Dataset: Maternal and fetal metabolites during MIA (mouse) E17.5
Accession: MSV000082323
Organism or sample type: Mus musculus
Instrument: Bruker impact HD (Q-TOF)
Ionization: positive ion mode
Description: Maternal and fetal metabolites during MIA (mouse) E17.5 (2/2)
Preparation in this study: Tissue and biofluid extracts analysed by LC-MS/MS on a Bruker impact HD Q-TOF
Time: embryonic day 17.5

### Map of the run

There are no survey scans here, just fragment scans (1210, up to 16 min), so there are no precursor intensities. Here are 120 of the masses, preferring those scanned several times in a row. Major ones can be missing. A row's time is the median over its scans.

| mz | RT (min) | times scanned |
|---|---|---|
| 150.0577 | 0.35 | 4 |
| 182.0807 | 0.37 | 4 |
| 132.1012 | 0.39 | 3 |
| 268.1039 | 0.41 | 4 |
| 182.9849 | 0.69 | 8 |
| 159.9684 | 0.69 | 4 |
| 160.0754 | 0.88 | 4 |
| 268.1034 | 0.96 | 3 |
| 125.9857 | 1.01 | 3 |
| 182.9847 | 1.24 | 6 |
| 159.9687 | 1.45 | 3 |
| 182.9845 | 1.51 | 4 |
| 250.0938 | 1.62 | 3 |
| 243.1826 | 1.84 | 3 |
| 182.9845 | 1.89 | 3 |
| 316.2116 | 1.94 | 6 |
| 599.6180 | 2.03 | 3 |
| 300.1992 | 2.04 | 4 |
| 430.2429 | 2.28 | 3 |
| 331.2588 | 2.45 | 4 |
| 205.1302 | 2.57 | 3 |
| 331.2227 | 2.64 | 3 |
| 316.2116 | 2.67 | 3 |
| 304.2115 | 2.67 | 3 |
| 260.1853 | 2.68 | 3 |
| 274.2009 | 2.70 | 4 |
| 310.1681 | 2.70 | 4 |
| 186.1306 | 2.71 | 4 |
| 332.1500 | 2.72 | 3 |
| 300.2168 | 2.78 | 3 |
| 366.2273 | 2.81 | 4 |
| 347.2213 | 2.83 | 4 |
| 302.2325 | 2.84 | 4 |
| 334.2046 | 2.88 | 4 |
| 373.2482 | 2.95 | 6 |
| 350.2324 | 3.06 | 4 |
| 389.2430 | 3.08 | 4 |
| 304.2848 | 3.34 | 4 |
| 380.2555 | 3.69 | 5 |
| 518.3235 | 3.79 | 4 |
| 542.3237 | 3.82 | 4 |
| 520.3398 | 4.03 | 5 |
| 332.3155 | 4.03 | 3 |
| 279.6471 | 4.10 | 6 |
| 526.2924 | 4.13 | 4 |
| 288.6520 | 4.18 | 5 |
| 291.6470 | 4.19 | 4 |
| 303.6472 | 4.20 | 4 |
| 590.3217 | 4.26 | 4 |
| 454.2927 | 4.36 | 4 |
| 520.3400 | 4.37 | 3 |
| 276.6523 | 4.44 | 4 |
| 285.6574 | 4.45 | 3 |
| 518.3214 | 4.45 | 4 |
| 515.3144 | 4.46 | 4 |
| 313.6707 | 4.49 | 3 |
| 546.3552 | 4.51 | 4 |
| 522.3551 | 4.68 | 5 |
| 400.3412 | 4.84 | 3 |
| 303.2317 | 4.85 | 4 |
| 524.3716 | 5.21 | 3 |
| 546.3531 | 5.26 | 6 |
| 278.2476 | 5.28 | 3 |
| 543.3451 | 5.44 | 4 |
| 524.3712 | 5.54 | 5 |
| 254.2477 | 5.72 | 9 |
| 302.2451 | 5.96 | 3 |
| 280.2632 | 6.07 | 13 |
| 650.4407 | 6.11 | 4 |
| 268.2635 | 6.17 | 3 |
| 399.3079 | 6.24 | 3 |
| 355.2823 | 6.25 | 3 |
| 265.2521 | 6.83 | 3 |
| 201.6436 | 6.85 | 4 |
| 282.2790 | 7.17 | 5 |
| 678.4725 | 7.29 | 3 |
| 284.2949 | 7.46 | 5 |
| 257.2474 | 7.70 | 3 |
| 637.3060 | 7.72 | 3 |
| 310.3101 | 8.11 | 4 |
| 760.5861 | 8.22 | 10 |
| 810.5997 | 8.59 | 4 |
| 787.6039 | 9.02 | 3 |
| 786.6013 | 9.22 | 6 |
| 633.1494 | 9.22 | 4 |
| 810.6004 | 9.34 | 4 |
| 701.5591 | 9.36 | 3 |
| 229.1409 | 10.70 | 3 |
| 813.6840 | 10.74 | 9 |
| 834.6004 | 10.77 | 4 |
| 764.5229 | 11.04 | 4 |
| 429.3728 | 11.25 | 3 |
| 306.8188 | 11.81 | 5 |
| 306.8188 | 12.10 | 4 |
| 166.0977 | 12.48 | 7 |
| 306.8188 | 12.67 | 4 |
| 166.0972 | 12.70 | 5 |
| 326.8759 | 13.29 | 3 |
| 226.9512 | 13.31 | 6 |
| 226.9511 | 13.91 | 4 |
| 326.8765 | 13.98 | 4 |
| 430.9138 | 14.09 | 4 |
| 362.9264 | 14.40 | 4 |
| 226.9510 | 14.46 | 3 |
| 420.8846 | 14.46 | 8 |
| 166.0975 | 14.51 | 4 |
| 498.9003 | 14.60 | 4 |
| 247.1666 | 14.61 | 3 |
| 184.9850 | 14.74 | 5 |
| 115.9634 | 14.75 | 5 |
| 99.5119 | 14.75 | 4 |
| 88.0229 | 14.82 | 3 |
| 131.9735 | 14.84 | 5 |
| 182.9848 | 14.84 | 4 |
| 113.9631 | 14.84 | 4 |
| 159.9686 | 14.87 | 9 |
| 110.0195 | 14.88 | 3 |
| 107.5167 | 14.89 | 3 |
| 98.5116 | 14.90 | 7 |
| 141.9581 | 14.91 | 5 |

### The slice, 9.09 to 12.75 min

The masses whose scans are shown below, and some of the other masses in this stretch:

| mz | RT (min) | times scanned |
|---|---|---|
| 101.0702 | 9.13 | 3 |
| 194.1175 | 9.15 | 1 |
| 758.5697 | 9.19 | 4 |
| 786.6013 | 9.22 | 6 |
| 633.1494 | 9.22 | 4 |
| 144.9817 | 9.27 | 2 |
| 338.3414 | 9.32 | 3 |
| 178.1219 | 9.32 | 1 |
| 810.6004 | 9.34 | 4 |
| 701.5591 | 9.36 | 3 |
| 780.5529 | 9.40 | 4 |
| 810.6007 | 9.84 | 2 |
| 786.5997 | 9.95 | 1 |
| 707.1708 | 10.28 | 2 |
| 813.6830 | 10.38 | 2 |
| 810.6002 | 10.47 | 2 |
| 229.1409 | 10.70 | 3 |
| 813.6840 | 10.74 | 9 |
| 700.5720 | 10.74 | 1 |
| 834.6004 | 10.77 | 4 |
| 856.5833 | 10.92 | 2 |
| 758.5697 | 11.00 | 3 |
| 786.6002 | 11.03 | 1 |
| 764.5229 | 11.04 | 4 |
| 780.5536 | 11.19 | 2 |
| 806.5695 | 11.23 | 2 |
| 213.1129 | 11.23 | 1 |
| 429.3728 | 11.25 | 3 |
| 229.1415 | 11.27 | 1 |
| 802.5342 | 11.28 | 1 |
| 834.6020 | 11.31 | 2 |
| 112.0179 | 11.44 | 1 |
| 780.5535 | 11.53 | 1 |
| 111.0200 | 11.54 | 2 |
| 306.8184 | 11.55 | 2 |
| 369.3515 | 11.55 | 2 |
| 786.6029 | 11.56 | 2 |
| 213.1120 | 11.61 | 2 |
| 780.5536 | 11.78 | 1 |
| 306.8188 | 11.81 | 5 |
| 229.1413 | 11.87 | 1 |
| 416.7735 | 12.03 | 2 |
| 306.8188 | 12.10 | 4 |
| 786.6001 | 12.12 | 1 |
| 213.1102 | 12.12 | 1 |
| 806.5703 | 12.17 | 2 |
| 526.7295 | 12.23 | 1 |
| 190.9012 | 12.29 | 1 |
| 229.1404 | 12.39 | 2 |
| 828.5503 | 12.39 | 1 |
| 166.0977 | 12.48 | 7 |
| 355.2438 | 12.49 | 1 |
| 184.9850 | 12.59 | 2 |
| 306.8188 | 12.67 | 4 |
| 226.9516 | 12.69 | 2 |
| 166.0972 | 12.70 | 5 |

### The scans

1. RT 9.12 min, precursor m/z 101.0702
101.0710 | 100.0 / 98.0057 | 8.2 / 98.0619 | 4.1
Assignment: Tentative composition C4H9N2O+. A better scan would help confirm this.

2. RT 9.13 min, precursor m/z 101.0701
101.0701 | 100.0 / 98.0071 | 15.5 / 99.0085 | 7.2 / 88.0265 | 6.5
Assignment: Tentative composition C4H9N2O+. A better scan would help confirm this.

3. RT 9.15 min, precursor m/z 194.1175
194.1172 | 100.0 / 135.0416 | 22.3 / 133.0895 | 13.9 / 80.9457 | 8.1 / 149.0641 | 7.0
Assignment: Ion C11H16NO2+, likely [M+H]+ of C11H15NO2; structure open.

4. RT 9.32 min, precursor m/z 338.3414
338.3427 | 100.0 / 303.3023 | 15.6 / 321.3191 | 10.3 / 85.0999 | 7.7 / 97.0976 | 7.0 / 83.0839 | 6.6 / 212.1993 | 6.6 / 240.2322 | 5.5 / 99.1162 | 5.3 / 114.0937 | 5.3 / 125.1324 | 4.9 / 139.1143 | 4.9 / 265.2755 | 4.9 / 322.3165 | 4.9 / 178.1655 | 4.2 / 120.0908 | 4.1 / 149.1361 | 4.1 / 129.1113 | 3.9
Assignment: Ion C22H44NO+, likely [M+H]+ of C22H43NO; structure open.

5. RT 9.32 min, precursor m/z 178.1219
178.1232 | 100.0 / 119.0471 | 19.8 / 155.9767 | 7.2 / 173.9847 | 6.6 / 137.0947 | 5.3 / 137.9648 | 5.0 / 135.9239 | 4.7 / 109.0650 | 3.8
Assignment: Tentative composition C11H16NO+. A better scan would help confirm this.

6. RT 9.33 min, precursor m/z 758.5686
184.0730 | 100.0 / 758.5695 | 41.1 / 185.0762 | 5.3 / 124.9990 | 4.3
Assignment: A weak lead: PC 34:2, C42H80NO8P, [M+H]+.
Annotated peaks:
- 124.9990 C2H6O4P+
- 184.0730 C5H15NO4P+
- 758.5695 precursor

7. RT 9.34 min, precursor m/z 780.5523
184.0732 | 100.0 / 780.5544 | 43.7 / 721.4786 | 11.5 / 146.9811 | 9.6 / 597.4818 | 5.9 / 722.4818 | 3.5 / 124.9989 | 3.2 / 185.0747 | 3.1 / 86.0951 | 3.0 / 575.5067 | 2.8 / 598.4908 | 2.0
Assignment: Tentative composition C42H80NNaO8P+.
Annotated peaks:
- 146.9811 C2H5NaO4P+
- 721.4786 C39H71NaO8P+ loss of C3H9N
- 780.5544 precursor

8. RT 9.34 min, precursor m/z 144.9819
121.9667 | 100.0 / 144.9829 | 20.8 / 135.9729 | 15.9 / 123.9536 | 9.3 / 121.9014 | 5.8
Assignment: Tentative composition C2H7ClO3P+. Much of the strong signal is not assigned to this ion.

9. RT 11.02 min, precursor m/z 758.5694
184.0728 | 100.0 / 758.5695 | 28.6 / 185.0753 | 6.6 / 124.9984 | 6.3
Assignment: A weak lead: PC 34:2, C42H80NO8P, [M+H]+.
Annotated peaks:
- 184.0728 C5H15NO4P+
- 758.5695 precursor

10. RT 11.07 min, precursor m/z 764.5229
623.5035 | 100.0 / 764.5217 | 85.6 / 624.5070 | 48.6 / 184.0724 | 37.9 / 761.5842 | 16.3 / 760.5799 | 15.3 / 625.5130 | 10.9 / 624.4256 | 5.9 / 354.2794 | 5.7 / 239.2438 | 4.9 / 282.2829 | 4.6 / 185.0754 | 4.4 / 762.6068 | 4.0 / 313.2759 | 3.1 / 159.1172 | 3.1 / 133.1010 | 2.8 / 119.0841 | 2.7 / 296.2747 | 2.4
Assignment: The ion is C43H75NO8P+.
Annotated peaks:
- 184.0724 C5H15NO4P+
- 623.5035 C41H67O4+ loss of C2H8NO4P
- 764.5217 precursor

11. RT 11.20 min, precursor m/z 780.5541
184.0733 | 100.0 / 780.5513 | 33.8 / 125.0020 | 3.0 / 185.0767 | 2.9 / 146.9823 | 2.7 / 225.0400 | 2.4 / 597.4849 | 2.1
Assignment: Ion C44H79NO8P+, likely [M+H]+ of C44H78NO8P; structure open.
Annotated peaks:
- 184.0733 C5H15NO4P+
- 780.5513 precursor

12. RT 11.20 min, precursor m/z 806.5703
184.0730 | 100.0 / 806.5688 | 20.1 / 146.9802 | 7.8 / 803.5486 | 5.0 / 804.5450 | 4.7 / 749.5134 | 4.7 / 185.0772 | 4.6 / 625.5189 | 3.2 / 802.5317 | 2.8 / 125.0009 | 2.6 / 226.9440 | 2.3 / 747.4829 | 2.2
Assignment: Ion C46H81NO8P+, likely [M+H]+ of C46H80NO8P; structure open.
Annotated peaks:
- 184.0730 C5H15NO4P+
- 749.5134 C43H74O8P+ loss of C3H7N
- 806.5688 precursor

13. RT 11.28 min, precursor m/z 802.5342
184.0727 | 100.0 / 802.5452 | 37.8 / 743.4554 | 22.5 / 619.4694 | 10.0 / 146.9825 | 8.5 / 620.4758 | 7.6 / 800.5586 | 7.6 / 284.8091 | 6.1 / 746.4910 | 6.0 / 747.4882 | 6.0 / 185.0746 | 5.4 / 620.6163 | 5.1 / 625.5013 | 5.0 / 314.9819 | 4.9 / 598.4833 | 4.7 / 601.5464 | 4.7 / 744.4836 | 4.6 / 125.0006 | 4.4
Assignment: Ion C46H77NO8P+, likely [M+H-H2O]+ of C46H78NO9P; structure open.
Annotated peaks:
- 125.0006 C2H6O4P+
- 184.0727 C5H15NO4P+
- 802.5452 precursor

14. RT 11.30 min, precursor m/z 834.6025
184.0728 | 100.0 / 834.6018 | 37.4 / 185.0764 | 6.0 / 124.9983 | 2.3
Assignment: Lipid: PC 40:6 (C48H84NO8P, [M+H]+). Sum composition; the individual chains are not resolved.
Annotated peaks:
- 184.0728 C5H15NO4P+
- 834.6018 precursor

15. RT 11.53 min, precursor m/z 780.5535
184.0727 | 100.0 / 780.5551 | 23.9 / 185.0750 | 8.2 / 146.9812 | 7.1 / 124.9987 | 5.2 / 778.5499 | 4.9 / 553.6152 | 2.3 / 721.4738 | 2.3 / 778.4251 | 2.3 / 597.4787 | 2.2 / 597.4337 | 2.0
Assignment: Ion C44H79NO8P+, likely [M+H]+ of C44H78NO8P; structure open. Likely class: Glycerophospholipids.
Annotated peaks:
- 124.9987 C2H6O4P+
- 184.0727 C5H15NO4P+

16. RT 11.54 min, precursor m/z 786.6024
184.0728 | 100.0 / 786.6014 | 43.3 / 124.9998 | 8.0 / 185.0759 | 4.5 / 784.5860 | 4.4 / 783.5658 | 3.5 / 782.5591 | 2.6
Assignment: Lipid: PC 36:2 (C44H84NO8P, [M+H]+). Sum composition; the individual chains are not resolved.
Annotated peaks:
- 124.9998 C2H6O4P+
- 184.0728 C5H15NO4P+
- 786.6014 precursor

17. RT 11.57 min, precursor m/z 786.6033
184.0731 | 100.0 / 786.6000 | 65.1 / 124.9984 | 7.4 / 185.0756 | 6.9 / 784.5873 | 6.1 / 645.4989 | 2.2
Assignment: PC 36:2, C44H84NO8P, [M+H]+; phosphatidylcholine by its class-specific fragments.
Annotated peaks:
- 184.0731 C5H15NO4P+
- 786.6000 precursor

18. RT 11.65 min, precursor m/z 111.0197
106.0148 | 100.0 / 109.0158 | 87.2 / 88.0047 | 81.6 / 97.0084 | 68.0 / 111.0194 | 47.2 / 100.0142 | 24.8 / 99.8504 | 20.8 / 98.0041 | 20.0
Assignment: Tentative composition C2H8O3P+. A better scan would help confirm this. Much of the strong signal is not assigned to this ion.

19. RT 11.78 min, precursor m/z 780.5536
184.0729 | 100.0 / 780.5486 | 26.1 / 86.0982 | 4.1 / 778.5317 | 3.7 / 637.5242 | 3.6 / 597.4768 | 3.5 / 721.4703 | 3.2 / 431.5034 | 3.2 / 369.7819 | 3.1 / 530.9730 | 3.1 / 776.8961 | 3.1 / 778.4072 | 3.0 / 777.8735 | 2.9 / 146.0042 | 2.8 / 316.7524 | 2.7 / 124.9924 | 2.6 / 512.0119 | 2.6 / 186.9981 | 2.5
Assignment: Lipid: PC 36:5 (C44H78NO8P, [M+H]+).
Annotated peaks:
- 184.0729 C5H15NO4P+
- 780.5486 precursor

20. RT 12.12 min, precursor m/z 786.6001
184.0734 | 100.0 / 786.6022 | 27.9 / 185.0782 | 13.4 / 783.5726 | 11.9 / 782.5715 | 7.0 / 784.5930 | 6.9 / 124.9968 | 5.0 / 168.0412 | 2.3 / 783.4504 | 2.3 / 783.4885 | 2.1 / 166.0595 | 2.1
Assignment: Fragments are those of a phosphatidylcholine. Mass fits PC 36:2, C44H84NO8P, as [M+H]+.
Annotated peaks:
- 184.0734 C5H15NO4P+
- 786.6022 precursor

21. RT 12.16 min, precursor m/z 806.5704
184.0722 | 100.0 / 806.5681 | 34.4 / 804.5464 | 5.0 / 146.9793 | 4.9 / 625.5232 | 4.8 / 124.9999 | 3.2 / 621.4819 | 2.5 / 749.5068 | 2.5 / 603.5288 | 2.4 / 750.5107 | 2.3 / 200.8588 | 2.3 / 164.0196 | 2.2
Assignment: Ion C46H81NO8P+, likely [M+H]+ of C46H80NO8P; structure open.
Annotated peaks:
- 184.0722 C5H15NO4P+
- 625.5232 C41H69O4+ loss of C5H12NO4P
- 806.5681 precursor

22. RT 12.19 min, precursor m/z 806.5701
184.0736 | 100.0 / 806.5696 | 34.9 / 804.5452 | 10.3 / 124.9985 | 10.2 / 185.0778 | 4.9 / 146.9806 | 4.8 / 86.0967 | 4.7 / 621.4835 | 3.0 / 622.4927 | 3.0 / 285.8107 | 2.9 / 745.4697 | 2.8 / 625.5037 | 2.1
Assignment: Ion C46H81NO8P+, likely [M+H]+ of C46H80NO8P; structure open. Likely class: Glycerophospholipids.
Annotated peaks:
- 86.0967 C5H12N+
- 124.9985 C2H6O4P+
- 184.0736 C5H15NO4P+
- 806.5696 precursor

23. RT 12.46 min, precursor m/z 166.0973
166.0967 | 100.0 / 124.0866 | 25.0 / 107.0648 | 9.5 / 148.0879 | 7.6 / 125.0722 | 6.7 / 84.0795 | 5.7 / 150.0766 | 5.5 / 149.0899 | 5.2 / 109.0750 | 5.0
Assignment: Ion C8H12N3O+, likely [M+H]+ of C8H11N3O; structure open.
Candidates for C8H11N3O [M+H]+, with the chance of each:
- CC(=O)Nc1nc(N)ccc1C (in silico): 5%
- CC(=O)Nc1cc(C)cc(N)n1 (in silico): 4%
- CC(=O)Nc1c(N)cccc1N (in silico): 3%
- other: 88%
Annotated peaks:
- 84.0795 C5H10N+ loss of C3H2N2O
- 109.0750 C6H9N2+ loss of C2H3NO
- 124.0866 C6H10N3+ loss of C2H2O
- 125.0722 C6H9N2O+ loss of C2H3N
- 148.0879 C8H10N3+ loss of H2O
- 166.0967 precursor

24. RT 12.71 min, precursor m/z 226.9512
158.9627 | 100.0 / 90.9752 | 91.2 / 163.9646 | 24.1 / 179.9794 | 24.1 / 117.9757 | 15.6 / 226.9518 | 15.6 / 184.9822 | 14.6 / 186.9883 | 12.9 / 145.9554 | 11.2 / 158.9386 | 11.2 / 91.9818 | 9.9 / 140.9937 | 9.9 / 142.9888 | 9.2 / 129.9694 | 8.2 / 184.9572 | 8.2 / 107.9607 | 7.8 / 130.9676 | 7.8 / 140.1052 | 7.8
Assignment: Likely salt cluster ion. A better scan would help confirm this.

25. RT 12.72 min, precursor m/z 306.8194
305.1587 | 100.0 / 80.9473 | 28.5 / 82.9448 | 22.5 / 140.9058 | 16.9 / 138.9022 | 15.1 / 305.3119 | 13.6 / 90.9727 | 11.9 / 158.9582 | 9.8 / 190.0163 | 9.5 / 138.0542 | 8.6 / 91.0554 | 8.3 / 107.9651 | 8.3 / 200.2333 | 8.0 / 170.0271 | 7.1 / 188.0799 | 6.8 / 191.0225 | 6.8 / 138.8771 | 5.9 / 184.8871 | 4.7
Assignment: Likely inorganic or metal-containing ion. A better scan would help confirm this.

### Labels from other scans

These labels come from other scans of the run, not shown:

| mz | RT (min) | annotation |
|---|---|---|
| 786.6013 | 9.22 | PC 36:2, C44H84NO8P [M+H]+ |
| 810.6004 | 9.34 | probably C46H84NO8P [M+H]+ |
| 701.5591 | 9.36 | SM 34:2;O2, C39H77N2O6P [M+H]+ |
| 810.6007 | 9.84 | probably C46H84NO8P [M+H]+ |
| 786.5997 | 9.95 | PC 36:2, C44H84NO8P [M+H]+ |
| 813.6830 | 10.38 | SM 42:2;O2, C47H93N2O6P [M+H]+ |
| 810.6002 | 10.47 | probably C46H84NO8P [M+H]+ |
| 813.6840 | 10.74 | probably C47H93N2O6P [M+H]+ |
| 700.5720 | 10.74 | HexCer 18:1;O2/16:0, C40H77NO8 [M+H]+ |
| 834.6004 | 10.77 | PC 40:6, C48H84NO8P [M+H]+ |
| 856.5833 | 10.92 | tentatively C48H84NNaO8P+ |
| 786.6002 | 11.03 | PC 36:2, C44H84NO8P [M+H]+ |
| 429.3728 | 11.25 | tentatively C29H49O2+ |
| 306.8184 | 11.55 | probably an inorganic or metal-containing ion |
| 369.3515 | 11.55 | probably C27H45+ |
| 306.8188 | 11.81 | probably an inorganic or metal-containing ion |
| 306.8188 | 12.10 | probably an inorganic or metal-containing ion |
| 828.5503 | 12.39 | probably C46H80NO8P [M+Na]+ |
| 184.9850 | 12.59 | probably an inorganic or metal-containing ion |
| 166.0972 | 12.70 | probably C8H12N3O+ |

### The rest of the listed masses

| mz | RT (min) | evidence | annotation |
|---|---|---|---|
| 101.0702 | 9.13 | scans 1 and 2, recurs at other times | tentatively C4H9N2O+ (perhaps background, or a peak's tail) |
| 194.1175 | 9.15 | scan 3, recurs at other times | probably C11H15NO2 [M+H]+ (perhaps background, or a peak's tail) |
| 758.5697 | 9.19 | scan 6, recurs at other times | tentatively PC 34:2, C42H80NO8P [M+H]+ (perhaps background, or a peak's tail) |
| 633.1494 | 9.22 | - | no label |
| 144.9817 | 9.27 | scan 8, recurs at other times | tentatively C2H7ClO3P+ (the spectrum may be mixed) (perhaps background, or a peak's tail) |
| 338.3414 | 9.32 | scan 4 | probably C22H43NO [M+H]+ |
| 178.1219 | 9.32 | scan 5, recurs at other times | tentatively C11H16NO+ (perhaps background, or a peak's tail) |
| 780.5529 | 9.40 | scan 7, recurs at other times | tentatively C42H80NNaO8P+ (perhaps background, or a peak's tail) |
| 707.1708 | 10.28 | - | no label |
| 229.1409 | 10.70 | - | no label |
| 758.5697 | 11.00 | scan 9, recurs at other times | tentatively PC 34:2, C42H80NO8P [M+H]+ (perhaps background, or a peak's tail) |
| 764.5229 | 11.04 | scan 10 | C43H75NO8P+ |
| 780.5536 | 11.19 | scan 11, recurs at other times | probably C44H78NO8P [M+H]+ (perhaps background, or a peak's tail) |
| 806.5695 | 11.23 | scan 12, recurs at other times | probably C46H80NO8P [M+H]+ (perhaps background, or a peak's tail) |
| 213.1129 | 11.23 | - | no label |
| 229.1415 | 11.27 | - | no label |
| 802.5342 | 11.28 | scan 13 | probably C46H78NO9P [M+H-H2O]+ |
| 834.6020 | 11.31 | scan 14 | PC 40:6, C48H84NO8P [M+H]+ |
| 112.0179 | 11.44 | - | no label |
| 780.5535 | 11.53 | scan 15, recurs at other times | probably C44H78NO8P [M+H]+ (perhaps background, or a peak's tail) |
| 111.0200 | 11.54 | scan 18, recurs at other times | tentatively C2H8O3P+ (the spectrum may be mixed) (perhaps background, or a peak's tail) |
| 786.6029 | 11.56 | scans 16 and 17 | PC 36:2, C44H84NO8P [M+H]+ |
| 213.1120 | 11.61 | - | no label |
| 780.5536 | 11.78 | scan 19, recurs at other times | PC 36:5, C44H78NO8P [M+H]+ (perhaps background, or a peak's tail) |
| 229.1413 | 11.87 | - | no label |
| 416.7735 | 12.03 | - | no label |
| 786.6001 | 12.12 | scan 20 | PC 36:2, C44H84NO8P [M+H]+ |
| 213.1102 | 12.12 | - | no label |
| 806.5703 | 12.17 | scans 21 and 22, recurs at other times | probably C46H80NO8P [M+H]+ (perhaps background, or a peak's tail) |
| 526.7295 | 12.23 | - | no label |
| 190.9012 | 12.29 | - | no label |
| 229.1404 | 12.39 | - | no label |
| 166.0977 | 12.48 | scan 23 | probably C8H11N3O [M+H]+ |
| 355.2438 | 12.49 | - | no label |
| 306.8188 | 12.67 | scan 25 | probably an inorganic or metal-containing ion |
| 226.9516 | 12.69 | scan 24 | probably a salt cluster ion |